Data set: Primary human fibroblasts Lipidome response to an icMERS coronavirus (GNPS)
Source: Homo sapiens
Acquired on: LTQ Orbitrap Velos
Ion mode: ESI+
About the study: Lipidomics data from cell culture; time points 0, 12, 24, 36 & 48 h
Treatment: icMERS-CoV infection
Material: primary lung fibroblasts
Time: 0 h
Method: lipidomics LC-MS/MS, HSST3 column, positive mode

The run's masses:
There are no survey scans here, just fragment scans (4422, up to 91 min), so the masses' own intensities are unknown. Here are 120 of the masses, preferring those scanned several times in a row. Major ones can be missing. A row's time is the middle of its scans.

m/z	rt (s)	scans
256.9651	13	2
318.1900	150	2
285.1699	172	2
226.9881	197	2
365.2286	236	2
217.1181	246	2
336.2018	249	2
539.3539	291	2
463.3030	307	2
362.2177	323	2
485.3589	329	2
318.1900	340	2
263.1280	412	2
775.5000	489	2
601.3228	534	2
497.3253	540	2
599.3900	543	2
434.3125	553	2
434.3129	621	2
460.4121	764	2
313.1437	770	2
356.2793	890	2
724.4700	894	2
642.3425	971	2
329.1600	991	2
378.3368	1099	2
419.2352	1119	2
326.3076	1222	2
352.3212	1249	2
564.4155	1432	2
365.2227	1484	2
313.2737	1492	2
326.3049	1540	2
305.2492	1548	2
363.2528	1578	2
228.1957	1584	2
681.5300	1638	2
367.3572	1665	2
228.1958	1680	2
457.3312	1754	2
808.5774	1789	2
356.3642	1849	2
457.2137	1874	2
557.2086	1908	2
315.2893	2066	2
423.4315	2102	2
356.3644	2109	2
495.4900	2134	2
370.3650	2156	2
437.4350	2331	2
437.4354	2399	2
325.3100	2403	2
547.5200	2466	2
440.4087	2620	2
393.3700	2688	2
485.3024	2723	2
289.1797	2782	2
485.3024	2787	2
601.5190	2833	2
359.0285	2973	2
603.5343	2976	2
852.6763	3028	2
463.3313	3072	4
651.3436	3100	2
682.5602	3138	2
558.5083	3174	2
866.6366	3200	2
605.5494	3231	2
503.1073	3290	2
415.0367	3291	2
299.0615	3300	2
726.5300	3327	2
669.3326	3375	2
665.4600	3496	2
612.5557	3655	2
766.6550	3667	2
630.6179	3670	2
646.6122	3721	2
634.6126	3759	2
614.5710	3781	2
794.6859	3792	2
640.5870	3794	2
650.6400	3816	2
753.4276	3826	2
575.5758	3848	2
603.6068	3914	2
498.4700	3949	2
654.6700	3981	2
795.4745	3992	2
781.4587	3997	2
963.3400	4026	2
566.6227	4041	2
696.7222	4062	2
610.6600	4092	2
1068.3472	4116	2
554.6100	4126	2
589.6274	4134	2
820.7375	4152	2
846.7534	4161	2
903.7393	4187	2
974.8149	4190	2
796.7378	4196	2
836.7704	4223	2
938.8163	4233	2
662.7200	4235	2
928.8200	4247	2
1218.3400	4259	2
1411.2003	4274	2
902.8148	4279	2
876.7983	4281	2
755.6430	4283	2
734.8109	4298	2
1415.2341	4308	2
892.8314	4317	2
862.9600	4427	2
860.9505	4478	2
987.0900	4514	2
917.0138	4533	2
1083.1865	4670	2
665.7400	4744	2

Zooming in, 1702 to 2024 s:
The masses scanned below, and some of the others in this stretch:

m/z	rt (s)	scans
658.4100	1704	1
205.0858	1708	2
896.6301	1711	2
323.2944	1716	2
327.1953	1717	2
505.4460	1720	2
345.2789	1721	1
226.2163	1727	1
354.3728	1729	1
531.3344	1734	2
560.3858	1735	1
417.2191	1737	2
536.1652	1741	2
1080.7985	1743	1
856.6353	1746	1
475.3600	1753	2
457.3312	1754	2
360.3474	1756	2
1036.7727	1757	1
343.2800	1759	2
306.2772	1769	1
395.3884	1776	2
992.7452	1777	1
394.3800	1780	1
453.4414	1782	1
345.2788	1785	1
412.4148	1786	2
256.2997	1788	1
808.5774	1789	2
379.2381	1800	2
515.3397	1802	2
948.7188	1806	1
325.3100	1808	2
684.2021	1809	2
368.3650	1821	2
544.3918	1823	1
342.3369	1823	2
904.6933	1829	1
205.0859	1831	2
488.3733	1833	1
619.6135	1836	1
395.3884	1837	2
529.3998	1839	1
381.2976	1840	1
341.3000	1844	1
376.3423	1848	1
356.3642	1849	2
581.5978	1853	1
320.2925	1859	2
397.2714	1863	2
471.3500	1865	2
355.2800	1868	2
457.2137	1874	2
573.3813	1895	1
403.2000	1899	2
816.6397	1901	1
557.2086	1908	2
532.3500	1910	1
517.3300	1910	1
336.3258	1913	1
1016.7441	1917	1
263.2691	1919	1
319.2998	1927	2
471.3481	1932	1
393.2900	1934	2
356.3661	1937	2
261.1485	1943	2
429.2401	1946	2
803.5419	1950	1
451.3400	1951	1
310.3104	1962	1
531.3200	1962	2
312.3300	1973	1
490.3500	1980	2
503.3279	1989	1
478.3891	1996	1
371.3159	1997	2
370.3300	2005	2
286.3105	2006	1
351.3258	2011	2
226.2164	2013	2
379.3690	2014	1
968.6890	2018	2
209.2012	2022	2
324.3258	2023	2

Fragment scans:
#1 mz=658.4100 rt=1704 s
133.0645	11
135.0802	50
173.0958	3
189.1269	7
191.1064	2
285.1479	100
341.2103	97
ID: C41H56NO6+; most likely C41H52O6 as [M+NH4]+. No structure assigned. Likely class: Benzene and substituted derivatives.
Ranked candidates for C41H52O6 [M+NH4]+: CC(C)(C)c1ccc(OCC(O)COc2ccc(C(C)(C)c3ccc(OCC(O)COc4ccc(C(C)(C)C)cc4)cc3)cc2)cc1 (in silico): 0.22; something else: 0.78
Annotated peaks: 133.0645 = C9H9O+; 135.0802 = C9H11O+; 189.1269 = C13H17O+; 285.1479 = C18H21O3+; 341.2103 = C22H29O3+

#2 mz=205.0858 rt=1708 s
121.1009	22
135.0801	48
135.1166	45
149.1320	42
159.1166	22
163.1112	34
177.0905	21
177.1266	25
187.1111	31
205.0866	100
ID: Composition C12H13O3+; not identified further.

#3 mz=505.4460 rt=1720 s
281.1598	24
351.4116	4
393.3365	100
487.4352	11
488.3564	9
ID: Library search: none. Ranked ion formulas (unconfirmed): C30H57N4O2+ 0.48. Losses from the precursor: H2O to 487.4352.

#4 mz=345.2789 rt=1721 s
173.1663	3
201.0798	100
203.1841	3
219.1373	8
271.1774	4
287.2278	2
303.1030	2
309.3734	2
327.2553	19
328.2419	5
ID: Tentative composition C23H37O2+. A better scan would help confirm this. Some main peaks are unassigned, so the spectrum may be mixed.

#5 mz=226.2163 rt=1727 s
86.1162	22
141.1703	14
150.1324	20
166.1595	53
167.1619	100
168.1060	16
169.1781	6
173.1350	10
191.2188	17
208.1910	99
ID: Tentative composition C14H28NO+. Some main peaks are unassigned, so the spectrum may be mixed.

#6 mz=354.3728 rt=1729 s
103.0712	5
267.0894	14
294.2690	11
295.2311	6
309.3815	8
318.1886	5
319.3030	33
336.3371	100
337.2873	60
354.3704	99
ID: Tentative composition C23H48NO+.

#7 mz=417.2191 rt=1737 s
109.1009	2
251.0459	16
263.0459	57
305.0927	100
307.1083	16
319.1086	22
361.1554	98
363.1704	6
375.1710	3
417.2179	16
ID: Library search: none. Ranked ion formulas (unconfirmed): C24H34O4P+ 0.29. Losses from the precursor: C4H8 to 361.1554.

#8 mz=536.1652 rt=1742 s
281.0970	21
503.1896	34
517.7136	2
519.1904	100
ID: Reads as siloxane background ion. A better scan would help confirm this.

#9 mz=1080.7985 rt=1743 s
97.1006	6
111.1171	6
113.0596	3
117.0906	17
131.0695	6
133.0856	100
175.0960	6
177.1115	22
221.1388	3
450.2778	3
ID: Tentatively CCCCCCCCCCCCCCCCCCOCCOCCOCCOCCOCCOCCOCCOCCOCCOCCOCCOCCOCCOCCOCCOCCOCCOCCO or a related isomer (C54H110O19, [M+NH4]+). Likely class: Organooxygen compounds.
Ranked candidates for C54H110O19 [M+NH4]+: CCCCCCCCCCCCCCCCCCOCCOCCOCCOCCOCCOCCOCCOCCOCCOCCOCCOCCOCCOCCOCCOCCOCCOCCO: 0.38; something else: 0.62
Annotated peaks: 97.1006 = C7H13+; 111.1171 = C8H15+; 117.0906 = C6H13O2+; 131.0695 = C6H11O3+; 133.0856 = C6H13O3+; 175.0960 = C8H15O4+; 177.1115 = C8H17O4+

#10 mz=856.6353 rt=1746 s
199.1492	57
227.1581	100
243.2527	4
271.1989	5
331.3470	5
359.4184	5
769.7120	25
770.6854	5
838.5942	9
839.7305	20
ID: Tentative composition C44H90NO14+. A better scan would help confirm this. Some main peaks are unassigned, so the spectrum may be mixed.

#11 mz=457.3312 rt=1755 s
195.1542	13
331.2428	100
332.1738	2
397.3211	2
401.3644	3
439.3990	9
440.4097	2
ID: Tentative composition C29H45O4+. A better scan would help confirm this. Some main peaks are unassigned, so the spectrum may be mixed.

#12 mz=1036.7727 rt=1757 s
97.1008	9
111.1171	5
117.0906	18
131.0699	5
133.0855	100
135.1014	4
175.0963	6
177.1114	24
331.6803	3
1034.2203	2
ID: C52H110NO18+; most likely C52H106O18 as [M+NH4]+. No structure assigned.
Annotated peaks: 97.1008 = C7H13+; 111.1171 = C8H15+; 117.0906 = C6H13O2+; 131.0699 = C6H11O3+; 133.0855 = C6H13O3+; 175.0963 = C8H15O4+; 177.1114 = C8H17O4+

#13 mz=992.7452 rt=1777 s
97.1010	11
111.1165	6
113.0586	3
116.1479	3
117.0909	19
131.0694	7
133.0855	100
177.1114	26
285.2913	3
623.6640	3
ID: C50H106NO17+; most likely C50H102O17 as [M+NH4]+. No structure assigned.
Ranked candidates for C50H102O17 [M+NH4]+: CCCCCCCCCCCCCCCCCCOCCOCCOCCOCCOCCOCCOCCOCCOCCOCCOCCOCCOCCOCCOCCOCCO: 0.50; CC(C)CCCCCCCCCCCCCCCOCCOCCOCCOCCOCCOCCOCCOCCOCCOCCOCCOCCOCCOCCOCCOCCO: 0.05; something else: 0.45
Annotated peaks: 97.1010 = C7H13+; 111.1165 = C8H15+; 117.0909 = C6H13O2+; 131.0694 = C6H11O3+; 133.0855 = C6H13O3+; 177.1114 = C8H17O4+

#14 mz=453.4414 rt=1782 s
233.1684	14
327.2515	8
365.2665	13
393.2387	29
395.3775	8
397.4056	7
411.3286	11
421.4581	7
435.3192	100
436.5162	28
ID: Tentative composition C28H57N2O2+. A better scan would help confirm this. Some main peaks are unassigned, so the spectrum may be mixed.

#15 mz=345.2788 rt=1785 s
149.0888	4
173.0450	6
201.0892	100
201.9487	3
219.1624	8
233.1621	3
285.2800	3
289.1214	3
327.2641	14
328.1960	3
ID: Tentative composition C23H37O2+.

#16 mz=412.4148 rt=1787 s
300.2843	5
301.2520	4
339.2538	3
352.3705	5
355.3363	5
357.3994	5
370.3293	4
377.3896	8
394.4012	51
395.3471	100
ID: Tentative composition C26H54NO2+. Some main peaks are unassigned, so the spectrum may be mixed.

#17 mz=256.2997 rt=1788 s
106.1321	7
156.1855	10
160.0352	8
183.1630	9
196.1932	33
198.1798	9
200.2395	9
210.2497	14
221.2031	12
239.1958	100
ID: Tentative composition C17H38N+. Some main peaks are unassigned, so the spectrum may be mixed.

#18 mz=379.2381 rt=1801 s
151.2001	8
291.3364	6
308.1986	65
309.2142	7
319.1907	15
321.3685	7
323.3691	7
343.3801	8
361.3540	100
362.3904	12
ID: Tentative composition C24H31N2O2+.

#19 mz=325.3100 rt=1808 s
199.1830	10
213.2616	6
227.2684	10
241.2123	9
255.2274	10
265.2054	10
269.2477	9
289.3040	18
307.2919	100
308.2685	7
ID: Tentative composition C21H41O2+. A better scan would help confirm this. Some main peaks are unassigned, so the spectrum may be mixed.

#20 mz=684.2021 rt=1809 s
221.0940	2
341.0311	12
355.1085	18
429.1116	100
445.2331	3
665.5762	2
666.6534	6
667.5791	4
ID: Reads as siloxane background ion. A better scan would help confirm this.

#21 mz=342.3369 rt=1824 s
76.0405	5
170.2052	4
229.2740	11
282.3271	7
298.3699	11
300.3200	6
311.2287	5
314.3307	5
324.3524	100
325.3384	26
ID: Tentative composition C21H44NO2+. Some main peaks are unassigned, so the spectrum may be mixed.

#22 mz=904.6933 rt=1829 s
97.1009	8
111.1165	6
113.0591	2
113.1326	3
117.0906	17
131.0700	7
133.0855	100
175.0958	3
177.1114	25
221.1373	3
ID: Tentatively CCCCCCCCCCCCCCCCCCOCCOCCOCCOCCOCCOCCOCCOCCOCCOCCOCCOCCOCCOCCO or a related isomer (C46H94O15, [M+NH4]+).
Ranked candidates for C46H94O15 [M+NH4]+: CCCCCCCCCCCCCCCCCCOCCOCCOCCOCCOCCOCCOCCOCCOCCOCCOCCOCCOCCOCCO: 0.46; something else: 0.54
Annotated peaks: 97.1009 = C7H13+; 111.1165 = C8H15+; 117.0906 = C6H13O2+; 131.0700 = C6H11O3+; 133.0855 = C6H13O3+; 177.1114 = C8H17O4+

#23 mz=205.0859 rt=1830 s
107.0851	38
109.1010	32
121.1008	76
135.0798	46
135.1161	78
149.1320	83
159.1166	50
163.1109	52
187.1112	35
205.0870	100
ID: Composition C12H13O3+; not identified further. A better scan would help confirm this.

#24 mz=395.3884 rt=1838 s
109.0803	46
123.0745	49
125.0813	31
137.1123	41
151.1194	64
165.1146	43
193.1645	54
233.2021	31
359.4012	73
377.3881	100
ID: Composition C26H51O2+; not identified further. A better scan would help confirm this. Some main peaks are unassigned, so the spectrum may be mixed.

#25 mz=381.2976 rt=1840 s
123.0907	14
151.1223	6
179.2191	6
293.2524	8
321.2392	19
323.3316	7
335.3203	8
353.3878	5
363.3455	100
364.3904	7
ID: Tentative composition C21H42NaO4+. A better scan would help confirm this.

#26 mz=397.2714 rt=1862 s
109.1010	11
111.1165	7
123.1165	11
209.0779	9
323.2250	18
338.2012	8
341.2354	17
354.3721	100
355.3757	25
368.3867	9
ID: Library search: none. Formula: undetermined. Fragments with one fitting formula: 123.1165 C9H15+, 111.1165 C8H15+, 109.1010 C8H13+.

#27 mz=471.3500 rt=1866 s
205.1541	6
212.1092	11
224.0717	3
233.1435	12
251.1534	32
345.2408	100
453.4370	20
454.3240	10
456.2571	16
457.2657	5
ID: Tentative composition C30H47O4+. A better scan would help confirm this.
Annotated peaks: 345.2408 = C22H33O3+

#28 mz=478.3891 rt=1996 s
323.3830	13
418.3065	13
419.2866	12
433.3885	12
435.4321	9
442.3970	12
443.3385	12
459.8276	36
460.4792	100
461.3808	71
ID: Tentative composition C29H52NO4+. Some main peaks are unassigned, so the spectrum may be mixed.

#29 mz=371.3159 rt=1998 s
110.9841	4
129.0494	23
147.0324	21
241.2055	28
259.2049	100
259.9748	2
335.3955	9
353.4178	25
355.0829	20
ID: Composition C22H43O4+; not identified further. A better scan would help confirm this. Some main peaks are unassigned, so the spectrum may be mixed.

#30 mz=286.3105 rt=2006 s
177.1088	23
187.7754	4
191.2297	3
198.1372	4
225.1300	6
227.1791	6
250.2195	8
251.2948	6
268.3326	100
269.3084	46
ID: Tentative composition C18H40NO+. Some main peaks are unassigned, so the spectrum may be mixed.

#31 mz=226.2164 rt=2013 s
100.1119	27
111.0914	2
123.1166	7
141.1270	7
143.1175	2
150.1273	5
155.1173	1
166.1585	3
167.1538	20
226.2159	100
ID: Tentative composition C14H28NO+. The call may need more than this one scan.
Annotated peaks: 100.1119 = C6H14N+; 123.1166 = C9H15+; 141.1270 = C9H17O+; 166.1585 = C11H20N+; 226.2159 = C14H28NO+ precursor

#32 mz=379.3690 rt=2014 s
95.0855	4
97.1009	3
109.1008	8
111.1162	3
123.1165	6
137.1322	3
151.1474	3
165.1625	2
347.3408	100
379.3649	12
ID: Tentative composition C24H47N2O+.
Annotated peaks: 95.0855 = C7H11+; 109.1008 = C8H13+; 123.1165 = C9H15+; 347.3408 = C23H43N2+; 379.3649 = C24H47N2O+ precursor

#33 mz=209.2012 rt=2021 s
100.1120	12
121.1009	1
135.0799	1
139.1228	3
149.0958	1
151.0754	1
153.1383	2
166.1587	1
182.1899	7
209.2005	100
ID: C13H25N2+; most likely C13H24N2 as [M+H]+. No structure assigned.
Annotated peaks: 100.1120 = C6H14N+; 121.1009 = C9H13+; 139.1228 = C8H15N2+; 153.1383 = C9H17N2+; 166.1587 = C11H20N+; 182.1899 = C12H24N+; 209.2005 = C13H25N2+ precursor

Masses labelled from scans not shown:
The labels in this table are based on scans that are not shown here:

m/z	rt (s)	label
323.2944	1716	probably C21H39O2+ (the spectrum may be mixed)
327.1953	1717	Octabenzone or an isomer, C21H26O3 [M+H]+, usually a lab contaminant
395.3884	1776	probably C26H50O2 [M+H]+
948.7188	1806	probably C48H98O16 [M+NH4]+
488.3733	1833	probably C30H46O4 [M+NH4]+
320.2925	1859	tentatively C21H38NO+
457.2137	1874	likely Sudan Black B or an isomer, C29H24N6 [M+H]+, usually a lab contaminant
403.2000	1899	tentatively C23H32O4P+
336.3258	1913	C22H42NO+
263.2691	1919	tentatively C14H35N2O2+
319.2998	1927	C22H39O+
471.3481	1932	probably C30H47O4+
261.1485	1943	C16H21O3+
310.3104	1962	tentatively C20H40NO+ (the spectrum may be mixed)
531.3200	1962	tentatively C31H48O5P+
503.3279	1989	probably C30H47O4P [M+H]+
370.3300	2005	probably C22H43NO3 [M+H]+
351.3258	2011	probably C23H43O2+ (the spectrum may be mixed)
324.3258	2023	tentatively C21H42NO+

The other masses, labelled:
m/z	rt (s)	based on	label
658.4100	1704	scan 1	probably C41H52O6 [M+NH4]+
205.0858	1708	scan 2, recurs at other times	probably C12H13O3+ (perhaps background, or a peak's tail)
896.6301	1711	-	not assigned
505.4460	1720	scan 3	not assigned
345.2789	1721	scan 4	tentatively C23H37O2+ (the spectrum may be mixed)
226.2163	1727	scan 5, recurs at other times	tentatively C14H28NO+ (the spectrum may be mixed) (perhaps background, or a peak's tail)
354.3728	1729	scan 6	tentatively C23H48NO+
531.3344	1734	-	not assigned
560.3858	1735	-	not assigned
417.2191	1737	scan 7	not assigned
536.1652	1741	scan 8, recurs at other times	probably a siloxane background ion (perhaps background, or a peak's tail)
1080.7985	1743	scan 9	tentatively CCCCCCCCCCCCCCCCCCOCCOCCOCCOCCOCCOCCOCCOCCOCCOCCOCCOCCOCCOCCOCCOCCOCCOCCO or an isomer, C54H110O19 [M+NH4]+, usually a lab contaminant
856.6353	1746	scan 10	tentatively C44H90NO14+ (the spectrum may be mixed)
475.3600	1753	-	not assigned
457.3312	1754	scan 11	tentatively C29H45O4+ (the spectrum may be mixed)
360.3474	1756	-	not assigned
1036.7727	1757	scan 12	probably C52H106O18 [M+NH4]+
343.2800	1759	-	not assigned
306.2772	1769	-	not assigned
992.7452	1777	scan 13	probably C50H102O17 [M+NH4]+
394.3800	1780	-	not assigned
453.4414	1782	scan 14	tentatively C28H57N2O2+ (the spectrum may be mixed)
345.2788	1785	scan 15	tentatively C23H37O2+
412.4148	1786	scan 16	tentatively C26H54NO2+ (the spectrum may be mixed)
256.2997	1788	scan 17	tentatively C17H38N+ (the spectrum may be mixed)
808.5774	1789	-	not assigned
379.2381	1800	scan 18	tentatively C24H31N2O2+
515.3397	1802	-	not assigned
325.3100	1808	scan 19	tentatively C21H41O2+ (the spectrum may be mixed)
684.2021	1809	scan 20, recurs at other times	probably a siloxane background ion (perhaps background, or a peak's tail)
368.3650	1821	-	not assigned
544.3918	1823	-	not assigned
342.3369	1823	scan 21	tentatively C21H44NO2+ (the spectrum may be mixed)
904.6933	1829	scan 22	tentatively CCCCCCCCCCCCCCCCCCOCCOCCOCCOCCOCCOCCOCCOCCOCCOCCOCCOCCOCCOCCO or an isomer, C46H94O15 [M+NH4]+, usually a lab contaminant
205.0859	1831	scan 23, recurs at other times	probably C12H13O3+ (perhaps background, or a peak's tail)
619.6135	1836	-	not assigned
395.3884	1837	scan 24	probably C26H51O2+ (the spectrum may be mixed)
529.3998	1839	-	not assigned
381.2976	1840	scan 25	tentatively C21H42NaO4+
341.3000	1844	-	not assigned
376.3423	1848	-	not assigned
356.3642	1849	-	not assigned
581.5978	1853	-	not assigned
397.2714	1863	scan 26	not assigned
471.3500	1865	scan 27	tentatively C30H47O4+
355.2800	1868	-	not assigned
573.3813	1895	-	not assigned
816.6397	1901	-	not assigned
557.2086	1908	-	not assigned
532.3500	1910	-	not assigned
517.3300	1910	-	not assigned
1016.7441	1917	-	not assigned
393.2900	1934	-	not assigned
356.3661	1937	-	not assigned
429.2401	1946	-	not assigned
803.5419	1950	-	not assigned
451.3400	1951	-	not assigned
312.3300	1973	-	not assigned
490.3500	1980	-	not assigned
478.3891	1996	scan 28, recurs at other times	tentatively C29H52NO4+ (the spectrum may be mixed) (perhaps background, or a peak's tail)
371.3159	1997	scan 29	probably C22H43O4+ (the spectrum may be mixed)
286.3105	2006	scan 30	tentatively C18H40NO+ (the spectrum may be mixed)
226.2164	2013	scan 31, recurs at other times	tentatively C14H28NO+ (perhaps background, or a peak's tail)
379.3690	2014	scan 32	tentatively C24H47N2O+
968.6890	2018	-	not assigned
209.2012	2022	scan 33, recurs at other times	probably C13H24N2 [M+H]+ (perhaps background, or a peak's tail)